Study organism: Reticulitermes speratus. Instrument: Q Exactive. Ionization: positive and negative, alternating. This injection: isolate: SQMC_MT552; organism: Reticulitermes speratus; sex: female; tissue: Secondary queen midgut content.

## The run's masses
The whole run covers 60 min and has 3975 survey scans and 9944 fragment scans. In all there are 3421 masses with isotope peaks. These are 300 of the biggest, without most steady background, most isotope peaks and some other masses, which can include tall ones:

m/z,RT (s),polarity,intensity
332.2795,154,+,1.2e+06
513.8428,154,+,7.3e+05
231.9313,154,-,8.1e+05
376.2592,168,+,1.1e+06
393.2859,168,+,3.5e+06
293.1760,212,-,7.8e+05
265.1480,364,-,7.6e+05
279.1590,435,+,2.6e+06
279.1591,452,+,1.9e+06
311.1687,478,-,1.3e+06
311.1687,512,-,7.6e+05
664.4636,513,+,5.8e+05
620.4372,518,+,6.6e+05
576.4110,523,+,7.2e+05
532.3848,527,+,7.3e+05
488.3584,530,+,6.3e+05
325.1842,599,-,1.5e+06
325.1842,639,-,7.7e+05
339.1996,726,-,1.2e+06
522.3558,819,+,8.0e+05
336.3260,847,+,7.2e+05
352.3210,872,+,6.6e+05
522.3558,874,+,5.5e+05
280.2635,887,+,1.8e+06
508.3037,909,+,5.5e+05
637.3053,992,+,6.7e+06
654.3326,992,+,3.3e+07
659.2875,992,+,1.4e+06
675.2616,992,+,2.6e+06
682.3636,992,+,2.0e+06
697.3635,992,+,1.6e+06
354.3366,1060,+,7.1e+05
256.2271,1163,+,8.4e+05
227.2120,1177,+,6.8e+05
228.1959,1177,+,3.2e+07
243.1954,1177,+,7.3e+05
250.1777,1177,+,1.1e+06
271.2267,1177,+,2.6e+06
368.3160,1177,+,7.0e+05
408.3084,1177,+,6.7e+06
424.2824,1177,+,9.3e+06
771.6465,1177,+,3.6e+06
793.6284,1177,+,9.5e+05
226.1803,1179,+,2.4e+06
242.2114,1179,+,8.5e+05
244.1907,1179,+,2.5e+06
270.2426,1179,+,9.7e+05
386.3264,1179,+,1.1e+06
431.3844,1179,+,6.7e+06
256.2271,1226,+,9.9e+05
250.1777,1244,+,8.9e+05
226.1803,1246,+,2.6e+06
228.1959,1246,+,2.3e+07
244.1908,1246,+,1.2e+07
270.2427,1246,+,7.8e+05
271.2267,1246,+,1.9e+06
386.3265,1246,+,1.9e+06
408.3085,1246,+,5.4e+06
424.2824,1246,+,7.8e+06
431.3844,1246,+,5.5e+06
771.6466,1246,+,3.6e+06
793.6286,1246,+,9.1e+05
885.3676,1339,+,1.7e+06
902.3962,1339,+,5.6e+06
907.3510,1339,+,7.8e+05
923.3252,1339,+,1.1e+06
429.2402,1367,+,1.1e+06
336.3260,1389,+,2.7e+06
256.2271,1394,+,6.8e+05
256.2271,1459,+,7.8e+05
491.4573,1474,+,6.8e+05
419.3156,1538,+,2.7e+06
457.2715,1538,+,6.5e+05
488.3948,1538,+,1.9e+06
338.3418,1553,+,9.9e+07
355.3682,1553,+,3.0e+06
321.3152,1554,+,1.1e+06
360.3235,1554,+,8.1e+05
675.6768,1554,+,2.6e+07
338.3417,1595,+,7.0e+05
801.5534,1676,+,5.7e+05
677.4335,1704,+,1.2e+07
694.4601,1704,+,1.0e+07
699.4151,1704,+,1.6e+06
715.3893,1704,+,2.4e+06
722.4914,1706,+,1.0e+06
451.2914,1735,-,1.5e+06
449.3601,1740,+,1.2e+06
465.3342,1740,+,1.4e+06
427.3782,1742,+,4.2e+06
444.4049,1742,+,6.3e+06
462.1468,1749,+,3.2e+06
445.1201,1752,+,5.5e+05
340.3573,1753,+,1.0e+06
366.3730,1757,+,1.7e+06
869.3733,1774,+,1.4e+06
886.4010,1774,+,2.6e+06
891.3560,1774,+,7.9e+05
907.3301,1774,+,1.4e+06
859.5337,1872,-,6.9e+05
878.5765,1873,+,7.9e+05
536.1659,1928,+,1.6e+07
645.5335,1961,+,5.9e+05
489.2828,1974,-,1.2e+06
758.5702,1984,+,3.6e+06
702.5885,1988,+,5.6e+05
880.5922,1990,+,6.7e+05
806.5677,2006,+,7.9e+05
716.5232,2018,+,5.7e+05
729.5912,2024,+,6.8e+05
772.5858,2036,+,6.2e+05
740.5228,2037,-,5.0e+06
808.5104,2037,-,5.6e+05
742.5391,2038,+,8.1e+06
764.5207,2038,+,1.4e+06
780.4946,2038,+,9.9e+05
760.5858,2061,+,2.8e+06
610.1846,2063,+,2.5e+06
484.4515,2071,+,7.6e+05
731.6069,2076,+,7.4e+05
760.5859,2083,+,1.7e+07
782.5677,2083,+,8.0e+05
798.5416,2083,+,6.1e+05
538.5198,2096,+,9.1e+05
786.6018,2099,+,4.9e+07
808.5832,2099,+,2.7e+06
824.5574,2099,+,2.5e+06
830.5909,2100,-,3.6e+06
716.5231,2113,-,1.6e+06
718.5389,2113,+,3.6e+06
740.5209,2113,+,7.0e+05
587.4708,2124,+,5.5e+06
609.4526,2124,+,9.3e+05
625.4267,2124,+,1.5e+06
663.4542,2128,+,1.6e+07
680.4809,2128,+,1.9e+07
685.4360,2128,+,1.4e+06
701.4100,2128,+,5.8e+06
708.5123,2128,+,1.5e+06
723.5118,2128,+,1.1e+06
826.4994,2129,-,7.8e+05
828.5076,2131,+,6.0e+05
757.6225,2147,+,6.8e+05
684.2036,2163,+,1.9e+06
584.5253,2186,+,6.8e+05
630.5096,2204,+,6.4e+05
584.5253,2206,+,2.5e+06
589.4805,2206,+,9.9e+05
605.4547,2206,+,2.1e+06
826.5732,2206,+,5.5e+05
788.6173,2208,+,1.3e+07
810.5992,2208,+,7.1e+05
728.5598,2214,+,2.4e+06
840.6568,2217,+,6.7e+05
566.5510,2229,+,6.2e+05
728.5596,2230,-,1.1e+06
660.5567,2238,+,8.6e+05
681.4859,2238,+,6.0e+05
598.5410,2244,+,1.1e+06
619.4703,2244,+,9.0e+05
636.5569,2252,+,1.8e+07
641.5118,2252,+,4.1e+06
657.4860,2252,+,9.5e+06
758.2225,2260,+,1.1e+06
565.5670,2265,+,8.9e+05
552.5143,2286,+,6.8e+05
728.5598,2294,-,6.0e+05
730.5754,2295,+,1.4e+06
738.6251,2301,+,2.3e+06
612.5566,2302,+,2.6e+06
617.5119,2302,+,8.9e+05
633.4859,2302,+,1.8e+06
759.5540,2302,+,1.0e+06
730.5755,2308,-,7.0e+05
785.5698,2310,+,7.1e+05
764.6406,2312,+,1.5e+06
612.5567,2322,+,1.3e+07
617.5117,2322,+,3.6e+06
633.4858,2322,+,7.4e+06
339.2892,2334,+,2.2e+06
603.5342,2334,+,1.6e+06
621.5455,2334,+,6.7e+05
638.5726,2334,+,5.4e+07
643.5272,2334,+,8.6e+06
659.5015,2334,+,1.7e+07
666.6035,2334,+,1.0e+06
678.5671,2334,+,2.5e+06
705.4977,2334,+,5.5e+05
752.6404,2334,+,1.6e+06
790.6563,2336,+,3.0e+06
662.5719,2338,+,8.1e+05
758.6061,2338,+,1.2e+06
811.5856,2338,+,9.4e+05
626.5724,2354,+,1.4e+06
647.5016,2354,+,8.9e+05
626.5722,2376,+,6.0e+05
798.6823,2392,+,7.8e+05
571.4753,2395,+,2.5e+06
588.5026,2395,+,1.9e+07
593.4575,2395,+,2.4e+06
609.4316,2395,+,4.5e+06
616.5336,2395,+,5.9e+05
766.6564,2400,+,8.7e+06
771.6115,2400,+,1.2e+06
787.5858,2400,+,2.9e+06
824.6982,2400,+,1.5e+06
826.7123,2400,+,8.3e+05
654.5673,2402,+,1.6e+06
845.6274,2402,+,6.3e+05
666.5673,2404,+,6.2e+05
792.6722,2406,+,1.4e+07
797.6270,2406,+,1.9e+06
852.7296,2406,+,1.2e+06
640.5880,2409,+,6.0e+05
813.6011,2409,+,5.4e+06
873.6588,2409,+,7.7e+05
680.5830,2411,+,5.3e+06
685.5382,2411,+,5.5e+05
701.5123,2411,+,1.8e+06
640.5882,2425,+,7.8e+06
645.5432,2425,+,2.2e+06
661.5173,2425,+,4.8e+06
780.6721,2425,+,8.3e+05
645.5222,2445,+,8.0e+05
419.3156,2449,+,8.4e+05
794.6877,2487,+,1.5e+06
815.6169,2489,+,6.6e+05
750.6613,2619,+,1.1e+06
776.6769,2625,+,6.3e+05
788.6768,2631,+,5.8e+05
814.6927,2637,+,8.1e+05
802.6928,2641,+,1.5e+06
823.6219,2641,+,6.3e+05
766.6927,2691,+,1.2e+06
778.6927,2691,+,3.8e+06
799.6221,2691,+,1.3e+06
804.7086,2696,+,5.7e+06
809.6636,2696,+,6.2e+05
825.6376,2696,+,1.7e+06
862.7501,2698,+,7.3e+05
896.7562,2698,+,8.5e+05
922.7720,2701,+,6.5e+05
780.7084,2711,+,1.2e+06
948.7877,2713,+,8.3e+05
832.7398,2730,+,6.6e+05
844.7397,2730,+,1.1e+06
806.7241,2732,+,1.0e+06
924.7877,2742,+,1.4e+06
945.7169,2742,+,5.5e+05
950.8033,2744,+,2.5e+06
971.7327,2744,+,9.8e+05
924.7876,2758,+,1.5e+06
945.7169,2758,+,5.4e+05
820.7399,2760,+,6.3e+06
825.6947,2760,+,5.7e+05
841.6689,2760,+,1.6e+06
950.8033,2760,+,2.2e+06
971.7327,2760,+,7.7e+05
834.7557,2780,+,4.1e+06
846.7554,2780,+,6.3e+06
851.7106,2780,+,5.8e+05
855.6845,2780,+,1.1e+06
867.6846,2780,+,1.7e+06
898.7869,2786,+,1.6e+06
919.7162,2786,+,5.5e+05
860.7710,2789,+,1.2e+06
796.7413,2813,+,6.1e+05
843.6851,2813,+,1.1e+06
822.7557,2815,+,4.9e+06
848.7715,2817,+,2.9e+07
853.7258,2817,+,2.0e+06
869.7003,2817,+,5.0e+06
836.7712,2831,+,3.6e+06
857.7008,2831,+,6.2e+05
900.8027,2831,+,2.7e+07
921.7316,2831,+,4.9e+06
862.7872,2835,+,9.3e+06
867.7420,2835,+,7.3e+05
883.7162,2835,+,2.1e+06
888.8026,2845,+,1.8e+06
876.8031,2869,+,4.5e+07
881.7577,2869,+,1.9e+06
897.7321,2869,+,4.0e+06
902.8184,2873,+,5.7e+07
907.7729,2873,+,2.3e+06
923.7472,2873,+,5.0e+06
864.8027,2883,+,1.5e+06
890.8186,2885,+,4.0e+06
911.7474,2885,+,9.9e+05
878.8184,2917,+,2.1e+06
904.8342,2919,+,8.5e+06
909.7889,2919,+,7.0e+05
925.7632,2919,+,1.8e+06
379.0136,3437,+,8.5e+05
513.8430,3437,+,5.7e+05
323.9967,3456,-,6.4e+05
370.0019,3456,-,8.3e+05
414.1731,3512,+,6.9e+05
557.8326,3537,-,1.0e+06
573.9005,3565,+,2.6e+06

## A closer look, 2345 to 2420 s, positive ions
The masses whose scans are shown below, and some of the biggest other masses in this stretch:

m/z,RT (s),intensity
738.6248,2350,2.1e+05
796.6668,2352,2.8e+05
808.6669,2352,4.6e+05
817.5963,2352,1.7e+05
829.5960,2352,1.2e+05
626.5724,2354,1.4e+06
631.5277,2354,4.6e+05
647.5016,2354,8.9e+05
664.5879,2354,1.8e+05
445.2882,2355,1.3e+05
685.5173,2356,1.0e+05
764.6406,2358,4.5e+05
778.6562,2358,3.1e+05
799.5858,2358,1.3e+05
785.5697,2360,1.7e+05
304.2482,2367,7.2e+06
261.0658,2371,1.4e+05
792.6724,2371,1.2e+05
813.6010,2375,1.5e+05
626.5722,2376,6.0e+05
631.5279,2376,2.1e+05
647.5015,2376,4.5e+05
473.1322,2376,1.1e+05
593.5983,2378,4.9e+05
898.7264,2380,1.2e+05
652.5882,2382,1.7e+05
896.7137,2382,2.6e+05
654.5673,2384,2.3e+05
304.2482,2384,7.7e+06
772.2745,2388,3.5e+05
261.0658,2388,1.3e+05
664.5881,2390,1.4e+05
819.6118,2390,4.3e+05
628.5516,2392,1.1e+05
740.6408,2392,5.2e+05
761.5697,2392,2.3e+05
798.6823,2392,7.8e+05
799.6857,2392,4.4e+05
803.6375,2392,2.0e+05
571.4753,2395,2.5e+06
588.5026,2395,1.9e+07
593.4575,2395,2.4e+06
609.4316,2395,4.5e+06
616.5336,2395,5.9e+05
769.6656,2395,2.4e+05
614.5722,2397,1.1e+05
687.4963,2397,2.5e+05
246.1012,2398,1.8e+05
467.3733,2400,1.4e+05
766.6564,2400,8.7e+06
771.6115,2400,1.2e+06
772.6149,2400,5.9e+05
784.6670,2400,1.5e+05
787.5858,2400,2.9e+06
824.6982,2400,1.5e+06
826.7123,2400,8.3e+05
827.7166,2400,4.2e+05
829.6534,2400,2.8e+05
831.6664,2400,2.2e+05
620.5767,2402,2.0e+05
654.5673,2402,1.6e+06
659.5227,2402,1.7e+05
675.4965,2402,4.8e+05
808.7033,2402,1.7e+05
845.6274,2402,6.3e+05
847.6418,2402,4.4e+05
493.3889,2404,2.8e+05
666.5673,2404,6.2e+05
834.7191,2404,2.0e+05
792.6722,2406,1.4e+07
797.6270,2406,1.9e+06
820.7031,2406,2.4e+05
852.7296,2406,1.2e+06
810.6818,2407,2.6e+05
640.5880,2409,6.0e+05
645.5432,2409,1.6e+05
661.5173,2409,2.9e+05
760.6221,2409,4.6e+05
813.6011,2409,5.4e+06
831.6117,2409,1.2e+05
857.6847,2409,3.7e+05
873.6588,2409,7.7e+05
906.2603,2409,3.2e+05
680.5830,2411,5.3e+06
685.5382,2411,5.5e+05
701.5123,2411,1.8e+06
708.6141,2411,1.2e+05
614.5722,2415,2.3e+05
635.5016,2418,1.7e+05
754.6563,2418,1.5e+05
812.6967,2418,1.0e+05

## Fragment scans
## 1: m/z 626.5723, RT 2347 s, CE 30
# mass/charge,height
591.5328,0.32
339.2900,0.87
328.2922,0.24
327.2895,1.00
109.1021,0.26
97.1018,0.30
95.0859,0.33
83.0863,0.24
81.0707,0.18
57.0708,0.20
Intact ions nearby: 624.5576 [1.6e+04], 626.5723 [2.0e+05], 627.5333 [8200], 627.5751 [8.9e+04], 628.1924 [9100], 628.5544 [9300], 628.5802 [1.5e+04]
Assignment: Ion C38H76NO5+, likely [M+NH4]+ of C38H72O5; structure open. Confidence 0.96. Class: Glycerolipids.
Peak formulas, by exact mass:
  339.2900 = C21H39O3+
  327.2895 = C20H39O3+
  109.1021 = C8H13+
  97.1018 = C7H13+
  95.0859 = C7H11+
  83.0863 = C6H11+
  81.0707 = C6H9+
  57.0708 = C4H9+

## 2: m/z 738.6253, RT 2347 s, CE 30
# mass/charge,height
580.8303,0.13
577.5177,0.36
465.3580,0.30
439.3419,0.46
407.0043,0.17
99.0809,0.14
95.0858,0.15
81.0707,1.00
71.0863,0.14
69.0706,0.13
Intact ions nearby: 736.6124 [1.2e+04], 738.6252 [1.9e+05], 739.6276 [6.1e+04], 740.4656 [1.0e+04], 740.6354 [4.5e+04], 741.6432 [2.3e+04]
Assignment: Tentative composition C44H84NO7+.
Peak formulas, by exact mass:
  465.3580 = C28H49O5+
  439.3419 = C26H47O5+
  99.0809 = C6H11O+
  95.0858 = C7H11+
  81.0707 = C6H9+
  71.0863 = C5H11+
  69.0706 = C5H9+

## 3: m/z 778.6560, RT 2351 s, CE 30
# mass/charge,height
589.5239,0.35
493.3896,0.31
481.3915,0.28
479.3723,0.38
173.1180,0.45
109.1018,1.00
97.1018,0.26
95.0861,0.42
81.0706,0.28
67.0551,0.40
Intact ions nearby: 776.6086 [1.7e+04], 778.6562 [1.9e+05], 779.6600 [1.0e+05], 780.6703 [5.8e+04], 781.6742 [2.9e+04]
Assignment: No confident match or formula.

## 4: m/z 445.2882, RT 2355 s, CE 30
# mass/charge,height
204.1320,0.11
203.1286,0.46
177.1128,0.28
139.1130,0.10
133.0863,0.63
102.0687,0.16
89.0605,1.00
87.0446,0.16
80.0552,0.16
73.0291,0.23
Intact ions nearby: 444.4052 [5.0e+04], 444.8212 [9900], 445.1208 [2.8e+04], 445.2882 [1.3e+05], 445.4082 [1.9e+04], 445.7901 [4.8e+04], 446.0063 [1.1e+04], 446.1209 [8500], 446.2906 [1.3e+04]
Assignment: Unknown.

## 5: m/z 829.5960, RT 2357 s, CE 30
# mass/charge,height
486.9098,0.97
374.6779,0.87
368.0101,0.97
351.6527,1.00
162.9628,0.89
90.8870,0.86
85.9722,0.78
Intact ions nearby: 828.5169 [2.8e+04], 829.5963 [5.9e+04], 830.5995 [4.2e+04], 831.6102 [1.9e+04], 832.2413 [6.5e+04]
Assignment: Tentative composition C48H86KO8+. Another ion of the same compound would help confirm this. Some main peaks are unassigned, so the spectrum may be mixed.

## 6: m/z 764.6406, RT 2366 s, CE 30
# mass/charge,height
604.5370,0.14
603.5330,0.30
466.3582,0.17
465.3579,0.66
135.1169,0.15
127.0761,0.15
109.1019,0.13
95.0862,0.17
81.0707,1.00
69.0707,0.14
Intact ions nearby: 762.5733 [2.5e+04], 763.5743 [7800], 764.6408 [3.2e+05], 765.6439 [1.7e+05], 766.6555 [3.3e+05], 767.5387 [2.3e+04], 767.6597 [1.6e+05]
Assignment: Unassigned.

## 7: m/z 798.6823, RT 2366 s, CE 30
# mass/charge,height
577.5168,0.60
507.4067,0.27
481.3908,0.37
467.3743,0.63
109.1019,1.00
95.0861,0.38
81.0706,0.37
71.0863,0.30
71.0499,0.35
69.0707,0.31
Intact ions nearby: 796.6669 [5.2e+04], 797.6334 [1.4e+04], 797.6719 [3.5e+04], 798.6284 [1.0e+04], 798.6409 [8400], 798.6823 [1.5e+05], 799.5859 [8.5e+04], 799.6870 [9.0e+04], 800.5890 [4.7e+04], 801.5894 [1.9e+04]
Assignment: Unassigned.

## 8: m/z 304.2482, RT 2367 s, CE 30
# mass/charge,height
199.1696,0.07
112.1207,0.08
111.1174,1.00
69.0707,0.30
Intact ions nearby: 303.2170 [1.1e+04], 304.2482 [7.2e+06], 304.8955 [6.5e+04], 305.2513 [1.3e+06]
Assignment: Likely 2,2,4-Trimethyl-1,3-pentadienol diisobutyrate, CC(C)C(=O)OCC(C)(C)C(OC(=O)C(C)C)C(C)C (C16H30O4, [M+NH4]+). Confidence 0.87. Class: Carboxylic acids and derivatives.
Peak formulas, by exact mass:
  199.1696 = C12H23O2+
  111.1174 = C8H15+
  69.0707 = C5H9+
Possible structures for C16H30O4 [M+NH4]+ (probability):
  2,2,4-Trimethyl-1,3-pentadienol diisobutyrate, CC(C)C(=O)OCC(C)(C)C(OC(=O)C(C)C)C(C)C (0.87)
  (3-butanoyloxy-2,2,4-trimethylpentyl) butanoate, CCCC(=O)OCC(C)(C)C(OC(=O)CCC)C(C)C (0.04)
  not listed (0.09)

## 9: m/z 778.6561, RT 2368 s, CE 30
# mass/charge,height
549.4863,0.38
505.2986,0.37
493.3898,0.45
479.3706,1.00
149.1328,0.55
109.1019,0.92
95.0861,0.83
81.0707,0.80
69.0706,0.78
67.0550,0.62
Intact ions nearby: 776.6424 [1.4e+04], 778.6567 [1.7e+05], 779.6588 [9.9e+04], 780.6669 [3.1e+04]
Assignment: The ion is C47H88NO7+. Confidence 0.97. Class: Glycerolipids. A better scan would help confirm this.
Peak formulas, by exact mass:
  493.3898 = C30H53O5+
  149.1328 = C11H17+
  109.1019 = C8H13+
  95.0861 = C7H11+
  81.0707 = C6H9+
  69.0706 = C5H9+
  67.0550 = C5H7+

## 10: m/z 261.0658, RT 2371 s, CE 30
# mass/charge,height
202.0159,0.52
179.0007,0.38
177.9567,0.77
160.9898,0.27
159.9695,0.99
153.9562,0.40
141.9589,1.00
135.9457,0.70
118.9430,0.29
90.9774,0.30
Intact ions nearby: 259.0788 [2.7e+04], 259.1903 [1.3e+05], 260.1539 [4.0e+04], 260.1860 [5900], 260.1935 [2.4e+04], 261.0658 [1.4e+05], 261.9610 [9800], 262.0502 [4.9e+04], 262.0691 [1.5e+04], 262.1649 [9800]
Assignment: Likely iron adduct ion: FeC9H19NO4+. Confidence 0.83.

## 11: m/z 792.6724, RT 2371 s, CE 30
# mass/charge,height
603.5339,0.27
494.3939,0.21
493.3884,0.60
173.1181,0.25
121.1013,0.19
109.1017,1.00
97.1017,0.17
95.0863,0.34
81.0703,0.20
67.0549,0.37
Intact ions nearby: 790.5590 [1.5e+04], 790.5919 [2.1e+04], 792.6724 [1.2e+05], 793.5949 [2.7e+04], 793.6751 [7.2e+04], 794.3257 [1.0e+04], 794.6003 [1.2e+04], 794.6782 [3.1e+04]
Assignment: Tentative composition C48H90NO7+.
Peak formulas, by exact mass:
  173.1181 = C9H17O3+
  121.1013 = C9H13+
  109.1017 = C8H13+
  97.1017 = C7H13+
  95.0863 = C7H11+
  81.0703 = C6H9+
  67.0549 = C5H7+

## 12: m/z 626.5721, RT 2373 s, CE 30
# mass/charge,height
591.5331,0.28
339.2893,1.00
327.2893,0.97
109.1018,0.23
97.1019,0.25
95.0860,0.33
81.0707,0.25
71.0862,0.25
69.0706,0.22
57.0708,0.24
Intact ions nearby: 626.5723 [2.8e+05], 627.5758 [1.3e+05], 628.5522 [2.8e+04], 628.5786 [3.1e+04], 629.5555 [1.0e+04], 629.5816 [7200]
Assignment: Level 3: DG 17:0_18:1 | C38H72O5 | [M+NH4]+.
Peak formulas, by exact mass:
  109.1018 = C8H13+
  97.1019 = C7H13+
  95.0860 = C7H11+
  81.0707 = C6H9+
  71.0862 = C5H11+
  69.0706 = C5H9+
  57.0708 = C4H9+

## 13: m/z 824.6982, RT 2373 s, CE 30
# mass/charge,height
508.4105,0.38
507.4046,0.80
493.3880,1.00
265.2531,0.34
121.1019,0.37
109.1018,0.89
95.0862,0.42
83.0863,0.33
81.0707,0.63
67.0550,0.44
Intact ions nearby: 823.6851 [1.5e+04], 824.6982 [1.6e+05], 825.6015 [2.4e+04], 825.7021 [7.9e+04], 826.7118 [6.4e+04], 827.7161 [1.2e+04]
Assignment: The ion is C49H94NO8+. Confidence 0.92. Class: Glycerolipids.
Peak formulas, by exact mass:
  507.4046 = C31H55O5+
  265.2531 = C18H33O+
  121.1019 = C9H13+
  109.1018 = C8H13+
  95.0862 = C7H11+
  83.0863 = C6H11+
  81.0707 = C6H9+
  67.0550 = C5H7+

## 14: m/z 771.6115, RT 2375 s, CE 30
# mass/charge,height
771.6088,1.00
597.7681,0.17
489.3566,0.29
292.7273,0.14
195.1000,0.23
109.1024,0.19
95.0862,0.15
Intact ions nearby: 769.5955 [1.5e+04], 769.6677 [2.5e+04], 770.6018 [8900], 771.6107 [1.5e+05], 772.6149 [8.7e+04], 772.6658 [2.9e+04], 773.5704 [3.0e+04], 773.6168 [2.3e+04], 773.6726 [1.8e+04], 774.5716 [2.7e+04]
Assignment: Tentative composition C46H84NaO7+.
Peak formulas, by exact mass:
  771.6088 = C46H84NaO7+ precursor
  489.3566 = C28H50NaO5+
  195.1000 = C9H16NaO3+
  109.1024 = C8H13+
  95.0862 = C7H11+

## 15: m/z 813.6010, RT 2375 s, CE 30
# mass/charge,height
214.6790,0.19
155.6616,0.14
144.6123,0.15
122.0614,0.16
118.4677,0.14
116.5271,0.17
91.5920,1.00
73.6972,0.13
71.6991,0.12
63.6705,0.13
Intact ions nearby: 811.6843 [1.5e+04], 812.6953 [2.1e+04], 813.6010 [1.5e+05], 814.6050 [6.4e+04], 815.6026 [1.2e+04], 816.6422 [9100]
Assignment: Tentative composition C48H86KO7+. Another ion of the same compound would help confirm this. Some main peaks are unassigned, so the spectrum may be mixed.

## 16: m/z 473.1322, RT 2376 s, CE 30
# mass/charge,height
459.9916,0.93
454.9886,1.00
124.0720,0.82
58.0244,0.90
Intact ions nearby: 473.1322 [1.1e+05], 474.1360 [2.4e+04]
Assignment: Tentative composition C21H26KN2O8+. Another ion of the same compound would help confirm this. Some main peaks are unassigned, so the spectrum may be mixed.

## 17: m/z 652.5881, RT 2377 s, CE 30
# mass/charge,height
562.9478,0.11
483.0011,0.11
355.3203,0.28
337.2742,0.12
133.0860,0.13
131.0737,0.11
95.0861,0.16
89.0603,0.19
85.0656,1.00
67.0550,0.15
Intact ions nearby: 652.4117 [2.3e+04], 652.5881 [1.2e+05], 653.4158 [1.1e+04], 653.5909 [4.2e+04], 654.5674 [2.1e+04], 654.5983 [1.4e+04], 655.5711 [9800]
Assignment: Tentative composition C40H78NO5+.
Peak formulas, by exact mass:
  337.2742 = C21H37O3+
  95.0861 = C7H11+
  85.0656 = C5H9O+
  67.0550 = C5H7+

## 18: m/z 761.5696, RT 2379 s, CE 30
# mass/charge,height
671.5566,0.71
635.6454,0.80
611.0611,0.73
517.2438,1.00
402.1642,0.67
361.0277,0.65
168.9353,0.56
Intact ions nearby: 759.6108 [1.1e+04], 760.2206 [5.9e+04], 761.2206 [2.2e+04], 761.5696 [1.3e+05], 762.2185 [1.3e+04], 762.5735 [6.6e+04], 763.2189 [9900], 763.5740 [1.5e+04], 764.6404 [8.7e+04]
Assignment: Tentative composition C44H82KO7+. Another ion of the same compound would help confirm this. Some main peaks are unassigned, so the spectrum may be mixed.

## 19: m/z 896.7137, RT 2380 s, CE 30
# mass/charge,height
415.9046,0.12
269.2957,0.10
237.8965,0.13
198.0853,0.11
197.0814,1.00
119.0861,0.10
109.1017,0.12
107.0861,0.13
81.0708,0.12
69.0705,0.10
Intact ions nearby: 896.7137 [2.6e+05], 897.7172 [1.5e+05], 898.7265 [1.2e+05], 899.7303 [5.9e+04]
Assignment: Unassigned.

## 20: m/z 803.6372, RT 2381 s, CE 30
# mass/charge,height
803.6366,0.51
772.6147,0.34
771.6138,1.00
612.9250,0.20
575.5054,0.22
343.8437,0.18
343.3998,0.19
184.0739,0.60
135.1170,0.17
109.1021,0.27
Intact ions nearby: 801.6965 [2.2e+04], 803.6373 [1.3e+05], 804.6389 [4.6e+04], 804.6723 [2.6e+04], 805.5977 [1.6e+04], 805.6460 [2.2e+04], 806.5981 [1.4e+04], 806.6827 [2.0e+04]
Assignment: Precursor loses CH4O to 771.6138.

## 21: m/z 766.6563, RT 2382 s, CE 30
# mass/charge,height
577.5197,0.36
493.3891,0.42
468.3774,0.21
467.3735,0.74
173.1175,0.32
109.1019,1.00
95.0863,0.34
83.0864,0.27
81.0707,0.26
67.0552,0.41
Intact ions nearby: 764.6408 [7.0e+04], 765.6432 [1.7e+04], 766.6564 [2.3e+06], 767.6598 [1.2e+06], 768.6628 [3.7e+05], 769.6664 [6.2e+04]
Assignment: Comes out with scan 14, and together they fit one molecule, C46H84O7, as [M+Na]+ there and [M+NH4]+ here. So this ion is probably C46H88NO7+.
Peak formulas, by exact mass:
  577.5197 = C37H69O4+
  493.3891 = C30H53O5+
  467.3735 = C28H51O5+
  173.1175 = C9H17O3+
  109.1019 = C8H13+
  95.0863 = C7H11+
  83.0864 = C6H11+
  81.0707 = C6H9+
  67.0552 = C5H7+

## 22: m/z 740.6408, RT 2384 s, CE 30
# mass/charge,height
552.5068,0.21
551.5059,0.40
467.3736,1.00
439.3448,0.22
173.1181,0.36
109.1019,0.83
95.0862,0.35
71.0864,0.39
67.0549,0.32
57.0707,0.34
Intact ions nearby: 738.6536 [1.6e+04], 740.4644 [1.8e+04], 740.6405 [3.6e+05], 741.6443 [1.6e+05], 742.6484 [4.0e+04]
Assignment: Tentative composition C44H86NO7+.
Peak formulas, by exact mass:
  551.5059 = C35H67O4+
  467.3736 = C28H51O5+
  173.1181 = C9H17O3+
  109.1019 = C8H13+
  95.0862 = C7H11+
  71.0864 = C5H11+
  67.0549 = C5H7+
  57.0707 = C4H9+

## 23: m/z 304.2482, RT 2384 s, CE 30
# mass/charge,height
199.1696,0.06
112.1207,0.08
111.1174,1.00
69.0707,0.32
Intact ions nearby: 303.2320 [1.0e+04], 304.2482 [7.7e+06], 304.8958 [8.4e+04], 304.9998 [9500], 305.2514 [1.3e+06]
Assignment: Likely 2,2,4-Trimethyl-1,3-pentadienol diisobutyrate, CC(C)C(=O)OCC(C)(C)C(OC(=O)C(C)C)C(C)C (C16H30O4, [M+NH4]+). Confidence 0.87. Class: Carboxylic acids and derivatives.
Peak formulas, by exact mass:
  199.1696 = C12H23O2+
  111.1174 = C8H15+
  69.0707 = C5H9+
Possible structures for C16H30O4 [M+NH4]+ (probability):
  2,2,4-Trimethyl-1,3-pentadienol diisobutyrate, CC(C)C(=O)OCC(C)(C)C(OC(=O)C(C)C)C(C)C (0.87)
  (3-butanoyloxy-2,2,4-trimethylpentyl) butanoate, CCCC(=O)OCC(C)(C)C(OC(=O)CCC)C(C)C (0.04)
  not listed (0.09)

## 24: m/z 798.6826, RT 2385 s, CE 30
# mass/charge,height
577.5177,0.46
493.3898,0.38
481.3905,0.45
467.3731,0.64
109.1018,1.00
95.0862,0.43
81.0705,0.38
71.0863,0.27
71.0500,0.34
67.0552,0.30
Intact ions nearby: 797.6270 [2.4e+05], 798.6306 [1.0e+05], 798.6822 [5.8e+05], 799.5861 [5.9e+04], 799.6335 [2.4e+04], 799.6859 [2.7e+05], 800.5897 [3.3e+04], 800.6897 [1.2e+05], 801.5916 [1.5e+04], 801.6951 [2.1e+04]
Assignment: No annotation.

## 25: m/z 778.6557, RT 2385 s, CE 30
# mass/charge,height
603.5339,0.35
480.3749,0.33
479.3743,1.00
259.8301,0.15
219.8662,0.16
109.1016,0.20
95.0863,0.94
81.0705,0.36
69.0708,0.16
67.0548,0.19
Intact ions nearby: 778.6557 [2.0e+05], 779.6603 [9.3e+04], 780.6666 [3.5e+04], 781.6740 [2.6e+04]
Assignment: Tentative composition C47H88NO7+.
Peak formulas, by exact mass:
  479.3743 = C29H51O5+
  109.1016 = C8H13+
  95.0863 = C7H11+
  81.0705 = C6H9+
  69.0708 = C5H9+
  67.0548 = C5H7+

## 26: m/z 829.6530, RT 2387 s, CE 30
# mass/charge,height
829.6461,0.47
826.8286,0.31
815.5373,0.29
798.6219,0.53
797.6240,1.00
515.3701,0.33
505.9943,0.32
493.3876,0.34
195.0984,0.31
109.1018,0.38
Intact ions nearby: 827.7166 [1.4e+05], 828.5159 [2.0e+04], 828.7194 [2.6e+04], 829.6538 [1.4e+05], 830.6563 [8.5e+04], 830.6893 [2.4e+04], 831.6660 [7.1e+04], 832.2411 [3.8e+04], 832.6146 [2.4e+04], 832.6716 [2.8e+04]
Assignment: This mass peaks at the same time as that of scan 13, and the two masses fit one molecule, C49H90O8, as [M+NH4]+ there and [M+Na]+ here. That would make the ion C49H90NaO8+.

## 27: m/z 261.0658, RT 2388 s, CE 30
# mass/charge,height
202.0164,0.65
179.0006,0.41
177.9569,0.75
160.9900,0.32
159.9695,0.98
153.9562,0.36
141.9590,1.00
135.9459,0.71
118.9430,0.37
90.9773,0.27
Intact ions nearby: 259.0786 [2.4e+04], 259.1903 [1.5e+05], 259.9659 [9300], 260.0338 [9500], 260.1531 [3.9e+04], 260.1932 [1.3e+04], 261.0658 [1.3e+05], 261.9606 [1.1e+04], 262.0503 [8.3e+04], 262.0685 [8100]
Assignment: Likely iron adduct ion: FeC9H19NO4+. Confidence 0.83.

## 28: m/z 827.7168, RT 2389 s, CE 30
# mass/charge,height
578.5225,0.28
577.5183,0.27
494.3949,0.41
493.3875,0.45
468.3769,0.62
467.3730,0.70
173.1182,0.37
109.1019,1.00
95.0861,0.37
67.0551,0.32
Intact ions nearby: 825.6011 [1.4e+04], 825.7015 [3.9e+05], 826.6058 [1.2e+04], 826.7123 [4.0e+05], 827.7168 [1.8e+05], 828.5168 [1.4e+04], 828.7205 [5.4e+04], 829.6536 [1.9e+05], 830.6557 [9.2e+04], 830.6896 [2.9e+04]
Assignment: Not annotated.

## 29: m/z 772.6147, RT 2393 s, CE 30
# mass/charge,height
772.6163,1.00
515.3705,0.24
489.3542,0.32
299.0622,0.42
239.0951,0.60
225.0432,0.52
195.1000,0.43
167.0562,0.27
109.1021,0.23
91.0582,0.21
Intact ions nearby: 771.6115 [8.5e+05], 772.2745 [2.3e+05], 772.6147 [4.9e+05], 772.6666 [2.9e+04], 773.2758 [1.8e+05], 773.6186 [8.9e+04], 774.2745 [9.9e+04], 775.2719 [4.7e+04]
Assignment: Tentative composition C40H86NO12+. The call may need more than this one scan.

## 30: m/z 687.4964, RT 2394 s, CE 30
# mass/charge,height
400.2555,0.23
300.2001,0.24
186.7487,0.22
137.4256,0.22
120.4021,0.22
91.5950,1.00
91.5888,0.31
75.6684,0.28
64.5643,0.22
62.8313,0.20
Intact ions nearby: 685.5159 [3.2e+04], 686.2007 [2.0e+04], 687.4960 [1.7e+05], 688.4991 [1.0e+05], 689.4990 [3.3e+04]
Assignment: The ion is C40H72KO6+. Another ion of the same compound would help confirm this. Some main peaks are unassigned, so the spectrum may be mixed.

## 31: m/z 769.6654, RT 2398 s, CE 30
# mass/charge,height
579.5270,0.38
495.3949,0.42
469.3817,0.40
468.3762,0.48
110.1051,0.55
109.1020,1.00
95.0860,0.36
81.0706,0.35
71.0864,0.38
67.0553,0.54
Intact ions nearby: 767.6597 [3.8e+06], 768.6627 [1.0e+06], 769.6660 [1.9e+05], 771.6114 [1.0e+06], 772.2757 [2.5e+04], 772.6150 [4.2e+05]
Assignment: No confident match or formula.

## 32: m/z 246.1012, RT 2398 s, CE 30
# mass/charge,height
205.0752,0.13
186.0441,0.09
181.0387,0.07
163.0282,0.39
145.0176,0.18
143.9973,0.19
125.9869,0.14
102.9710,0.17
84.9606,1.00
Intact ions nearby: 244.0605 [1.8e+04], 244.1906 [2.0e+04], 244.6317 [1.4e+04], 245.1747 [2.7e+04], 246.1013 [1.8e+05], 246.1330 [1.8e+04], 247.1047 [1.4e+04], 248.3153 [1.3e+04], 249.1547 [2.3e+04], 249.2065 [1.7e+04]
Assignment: Likely calcium adduct ion: CaC9H20NO4+. Confidence 0.85.

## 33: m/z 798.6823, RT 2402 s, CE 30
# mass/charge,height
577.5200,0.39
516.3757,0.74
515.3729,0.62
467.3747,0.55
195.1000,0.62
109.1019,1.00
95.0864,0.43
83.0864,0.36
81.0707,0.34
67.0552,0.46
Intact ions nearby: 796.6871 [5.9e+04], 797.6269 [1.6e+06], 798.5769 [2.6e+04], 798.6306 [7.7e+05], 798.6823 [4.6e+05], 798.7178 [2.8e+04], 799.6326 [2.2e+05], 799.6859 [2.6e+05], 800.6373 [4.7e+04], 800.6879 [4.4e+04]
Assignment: No confident match or formula. The spectrum may be mixed.

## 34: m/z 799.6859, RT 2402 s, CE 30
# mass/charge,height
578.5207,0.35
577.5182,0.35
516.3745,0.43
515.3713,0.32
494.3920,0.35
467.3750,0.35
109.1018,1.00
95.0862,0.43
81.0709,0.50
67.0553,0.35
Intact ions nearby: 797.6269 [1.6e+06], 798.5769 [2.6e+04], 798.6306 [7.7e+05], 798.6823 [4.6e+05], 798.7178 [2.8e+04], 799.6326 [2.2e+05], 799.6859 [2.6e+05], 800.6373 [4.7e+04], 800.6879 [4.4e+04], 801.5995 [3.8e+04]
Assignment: No annotation.

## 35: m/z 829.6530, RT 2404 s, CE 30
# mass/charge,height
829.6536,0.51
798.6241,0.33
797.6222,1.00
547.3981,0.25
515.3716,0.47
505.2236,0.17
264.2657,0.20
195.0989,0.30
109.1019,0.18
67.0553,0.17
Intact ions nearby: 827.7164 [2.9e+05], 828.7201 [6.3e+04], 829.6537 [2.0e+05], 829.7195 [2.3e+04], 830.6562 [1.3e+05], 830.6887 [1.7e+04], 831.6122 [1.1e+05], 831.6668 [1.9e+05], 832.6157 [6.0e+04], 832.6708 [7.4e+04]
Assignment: This mass peaks at the same time as that of scan 13, and together they fit one molecule, C49H90O8, as [M+NH4]+ there and [M+Na]+ here. So this ion is probably C49H90NaO8+.

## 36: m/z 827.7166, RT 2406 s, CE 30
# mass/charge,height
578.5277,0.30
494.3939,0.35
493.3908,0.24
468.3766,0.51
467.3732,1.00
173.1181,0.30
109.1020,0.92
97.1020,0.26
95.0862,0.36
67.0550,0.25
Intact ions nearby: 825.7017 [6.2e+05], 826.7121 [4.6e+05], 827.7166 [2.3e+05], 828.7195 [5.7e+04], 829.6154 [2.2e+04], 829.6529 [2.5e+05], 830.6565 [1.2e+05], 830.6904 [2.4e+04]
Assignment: Unknown.

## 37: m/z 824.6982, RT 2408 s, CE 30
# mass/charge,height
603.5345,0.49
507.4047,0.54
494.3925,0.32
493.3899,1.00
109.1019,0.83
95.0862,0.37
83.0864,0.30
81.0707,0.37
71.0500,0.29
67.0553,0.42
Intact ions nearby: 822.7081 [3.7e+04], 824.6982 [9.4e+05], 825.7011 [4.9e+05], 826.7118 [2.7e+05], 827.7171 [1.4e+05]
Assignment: Ion C49H94NO8+, likely [M+NH4]+ of C49H90O8; structure open. Confidence 0.92. Class: Glycerolipids.
Peak formulas, by exact mass:
  507.4047 = C31H55O5+
  493.3899 = C30H53O5+
  109.1019 = C8H13+
  95.0862 = C7H11+
  83.0864 = C6H11+
  81.0707 = C6H9+
  71.0500 = C4H7O+
  67.0553 = C5H7+
Possible structures for C49H90O8 [M+NH4]+ (probability):
  CCCCCCCCC=CCCCCCCCC(=O)OCC(COC(=O)CCCCCCCC=CCCCCCCCC)OC(=O)CCCCCCCC(O)OC (in silico) (0.10)
  not listed (0.90)

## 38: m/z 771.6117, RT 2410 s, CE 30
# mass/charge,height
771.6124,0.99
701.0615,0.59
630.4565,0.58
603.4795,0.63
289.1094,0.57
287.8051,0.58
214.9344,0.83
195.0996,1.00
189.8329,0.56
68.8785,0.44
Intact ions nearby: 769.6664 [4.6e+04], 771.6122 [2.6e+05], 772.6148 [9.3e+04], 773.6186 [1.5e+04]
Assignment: The ion is C46H84NaO7+. Another ion of the same compound would help confirm this. Some main peaks are unassigned, so the spectrum may be mixed.

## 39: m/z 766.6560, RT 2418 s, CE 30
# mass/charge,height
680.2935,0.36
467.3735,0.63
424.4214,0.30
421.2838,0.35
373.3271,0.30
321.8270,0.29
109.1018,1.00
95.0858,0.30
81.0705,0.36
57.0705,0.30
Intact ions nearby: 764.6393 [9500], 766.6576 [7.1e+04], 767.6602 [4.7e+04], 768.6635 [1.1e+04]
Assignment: This mass peaks at the same time as that of scan 14, and together they fit one molecule, C46H84O7, as [M+Na]+ there and [M+NH4]+ here. The ion is then C46H88NO7+.
Peak formulas, by exact mass:
  467.3735 = C28H51O5+
  421.2838 = C24H39NO5+•
  109.1018 = C8H13+
  95.0858 = C7H11+
  81.0705 = C6H9+
  57.0705 = C4H9+

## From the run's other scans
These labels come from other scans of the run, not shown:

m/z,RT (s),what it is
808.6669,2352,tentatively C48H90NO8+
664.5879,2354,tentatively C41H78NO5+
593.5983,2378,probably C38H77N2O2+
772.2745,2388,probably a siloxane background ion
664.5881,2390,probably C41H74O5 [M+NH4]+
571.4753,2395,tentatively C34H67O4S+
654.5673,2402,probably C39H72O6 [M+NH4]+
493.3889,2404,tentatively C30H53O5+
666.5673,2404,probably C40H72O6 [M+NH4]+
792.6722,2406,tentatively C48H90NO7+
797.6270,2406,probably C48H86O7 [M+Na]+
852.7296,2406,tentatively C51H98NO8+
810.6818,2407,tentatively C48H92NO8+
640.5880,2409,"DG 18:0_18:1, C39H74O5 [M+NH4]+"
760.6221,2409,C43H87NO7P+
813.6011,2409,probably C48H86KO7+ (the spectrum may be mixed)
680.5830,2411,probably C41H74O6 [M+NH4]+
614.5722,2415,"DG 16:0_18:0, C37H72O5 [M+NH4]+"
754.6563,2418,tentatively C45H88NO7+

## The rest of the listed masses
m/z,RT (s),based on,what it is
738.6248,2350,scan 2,tentatively C44H84NO7+
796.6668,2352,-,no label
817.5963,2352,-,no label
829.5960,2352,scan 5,tentatively C48H86KO8+ (the spectrum may be mixed)
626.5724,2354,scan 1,probably C38H72O5 [M+NH4]+
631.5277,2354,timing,probably [M+Na]+ of the molecule that gives 626.5724 (C38H72O5)
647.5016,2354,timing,probably [M+K]+ of the molecule that gives 626.5724 (C38H72O5)
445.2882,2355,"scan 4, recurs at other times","no label (perhaps background, or a peak's tail)"
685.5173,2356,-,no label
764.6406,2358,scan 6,no label
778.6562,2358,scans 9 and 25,probably C47H88NO7+
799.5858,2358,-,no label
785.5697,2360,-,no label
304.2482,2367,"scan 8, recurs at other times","likely 2,2,4-Trimethyl-1,3-pentadienol diisobutyrate, C16H30O4 [M+NH4]+, usually a lab contaminant (perhaps background, or a peak's tail)"
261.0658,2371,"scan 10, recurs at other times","probably an iron adduct ion (perhaps background, or a peak's tail)"
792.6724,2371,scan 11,tentatively C48H90NO7+
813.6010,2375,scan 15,tentatively C48H86KO7+ (the spectrum may be mixed)
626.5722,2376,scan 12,"DG 17:0_18:1, C38H72O5 [M+NH4]+"
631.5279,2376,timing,probably [M+Na]+ of the molecule that gives 626.5722 (DG 17:0_18:1)
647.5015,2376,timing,probably [M+K]+ of the molecule that gives 626.5722 (DG 17:0_18:1)
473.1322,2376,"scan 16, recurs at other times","tentatively C21H26KN2O8+ (the spectrum may be mixed) (perhaps background, or a peak's tail)"
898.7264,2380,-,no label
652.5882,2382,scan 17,tentatively C40H78NO5+
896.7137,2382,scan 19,no label
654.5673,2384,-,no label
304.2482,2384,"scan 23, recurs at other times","likely 2,2,4-Trimethyl-1,3-pentadienol diisobutyrate, C16H30O4 [M+NH4]+, usually a lab contaminant (perhaps background, or a peak's tail)"
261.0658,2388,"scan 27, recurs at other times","probably an iron adduct ion (perhaps background, or a peak's tail)"
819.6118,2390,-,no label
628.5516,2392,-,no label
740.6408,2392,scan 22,tentatively C44H86NO7+
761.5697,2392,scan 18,tentatively C44H82KO7+ (the spectrum may be mixed)
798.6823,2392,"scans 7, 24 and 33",no label
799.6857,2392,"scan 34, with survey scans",probably an isotope peak of 798.6823
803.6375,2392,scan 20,no label
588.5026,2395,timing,probably [M+NH4]+ of the molecule that gives 571.4753 (tentatively C34H66O4S)
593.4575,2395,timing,probably [M+Na]+ of the molecule that gives 571.4753 (tentatively C34H66O4S)
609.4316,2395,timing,probably [M+K]+ of the molecule that gives 571.4753 (tentatively C34H66O4S)
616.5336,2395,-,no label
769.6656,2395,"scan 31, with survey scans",probably an isotope peak of 766.6564
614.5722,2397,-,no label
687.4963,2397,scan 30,probably C40H72KO6+ (the spectrum may be mixed)
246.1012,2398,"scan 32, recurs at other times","probably a calcium adduct ion (perhaps background, or a peak's tail)"
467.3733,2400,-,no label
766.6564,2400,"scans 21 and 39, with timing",probably [M+NH4]+ of the molecule that gives 771.6115 (tentatively C46H84O7)
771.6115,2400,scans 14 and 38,"tentatively C46H84NaO7+, which with 766.6564 and 787.5858 fits [M+Na]+ of C46H84O7"
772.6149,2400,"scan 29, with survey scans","probably an isotope peak of 771.6115, and not the ion that its scan alone suggests"
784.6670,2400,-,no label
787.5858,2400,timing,probably [M+K]+ of the molecule that gives 771.6115 (tentatively C46H84O7)
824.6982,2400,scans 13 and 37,probably C49H90O8 [M+NH4]+
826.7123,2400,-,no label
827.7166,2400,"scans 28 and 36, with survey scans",probably an isotope peak of 826.7123
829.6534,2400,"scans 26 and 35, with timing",probably [M+Na]+ of the molecule that gives 824.6982 (C49H90O8)
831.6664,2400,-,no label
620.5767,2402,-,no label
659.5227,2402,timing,probably [M+Na]+ of the molecule that gives 654.5673 (C39H72O6)
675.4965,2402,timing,probably [M+K]+ of the molecule that gives 654.5673 (C39H72O6)
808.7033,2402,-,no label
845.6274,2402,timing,probably [M+K]+ of the molecule that gives 824.6982 (C49H90O8)
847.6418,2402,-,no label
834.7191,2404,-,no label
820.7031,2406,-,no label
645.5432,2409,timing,probably [M+Na]+ of the molecule that gives 640.5880 (DG 18:0_18:1)
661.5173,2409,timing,probably [M+K]+ of the molecule that gives 640.5880 (DG 18:0_18:1)
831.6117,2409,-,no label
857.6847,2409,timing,probably [M+Na]+ of the molecule that gives 852.7296 (tentatively C51H94O8)
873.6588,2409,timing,probably [M+K]+ of the molecule that gives 852.7296 (tentatively C51H94O8)
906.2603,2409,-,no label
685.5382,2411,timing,probably [M+Na]+ of the molecule that gives 680.5830 (C41H74O6)
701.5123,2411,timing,probably [M+K]+ of the molecule that gives 680.5830 (C41H74O6)
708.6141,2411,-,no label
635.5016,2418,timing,probably [M+K]+ of the molecule that gives 614.5722 (DG 16:0_18:0)
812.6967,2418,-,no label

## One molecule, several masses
- At 2354 s, 3 masses probably come from one molecule, C38H72O5: 626.5724 [M+NH4]+, 631.5277 [M+Na]+ and 647.5016 [M+K]+.
- At 2376 s, 3 masses probably come from one molecule, DG 17:0_18:1 (C38H72O5): 626.5722 [M+NH4]+, 631.5279 [M+Na]+ and 647.5015 [M+K]+.
- At 2395 s, 4 masses probably come from one molecule, C34H66O4S: 571.4753 [M+H]+, 593.4575 [M+Na]+, 588.5026 [M+NH4]+ and 609.4316 [M+K]+.
- At 2400 s, 3 masses probably come from one molecule, C49H90O8: 824.6982 [M+NH4]+, 829.6534 [M+Na]+ and 845.6274 [M+K]+.
- At 2400 s, 3 masses probably come from one molecule, C46H84O7: 771.6115 [M+Na]+, 766.6564 [M+NH4]+ and 787.5858 [M+K]+.
- At 2402 s, 3 masses probably come from one molecule, C39H72O6: 654.5673 [M+NH4]+, 659.5227 [M+Na]+ and 675.4965 [M+K]+.
- At 2406 s, 3 masses probably come from one molecule, C51H94O8: 852.7296 [M+NH4]+, 857.6847 [M+Na]+ and 873.6588 [M+K]+.
- At 2409 s, 3 masses probably come from one molecule, DG 18:0_18:1 (C39H74O5): 640.5880 [M+NH4]+, 645.5432 [M+Na]+ and 661.5173 [M+K]+.
- At 2411 s, 3 masses probably come from one molecule, C41H74O6: 680.5830 [M+NH4]+, 685.5382 [M+Na]+ and 701.5123 [M+K]+.
- At 2415 s, 2 masses probably come from one molecule, DG 16:0_18:0 (C37H72O5): 614.5722 [M+NH4]+ and 635.5016 [M+K]+.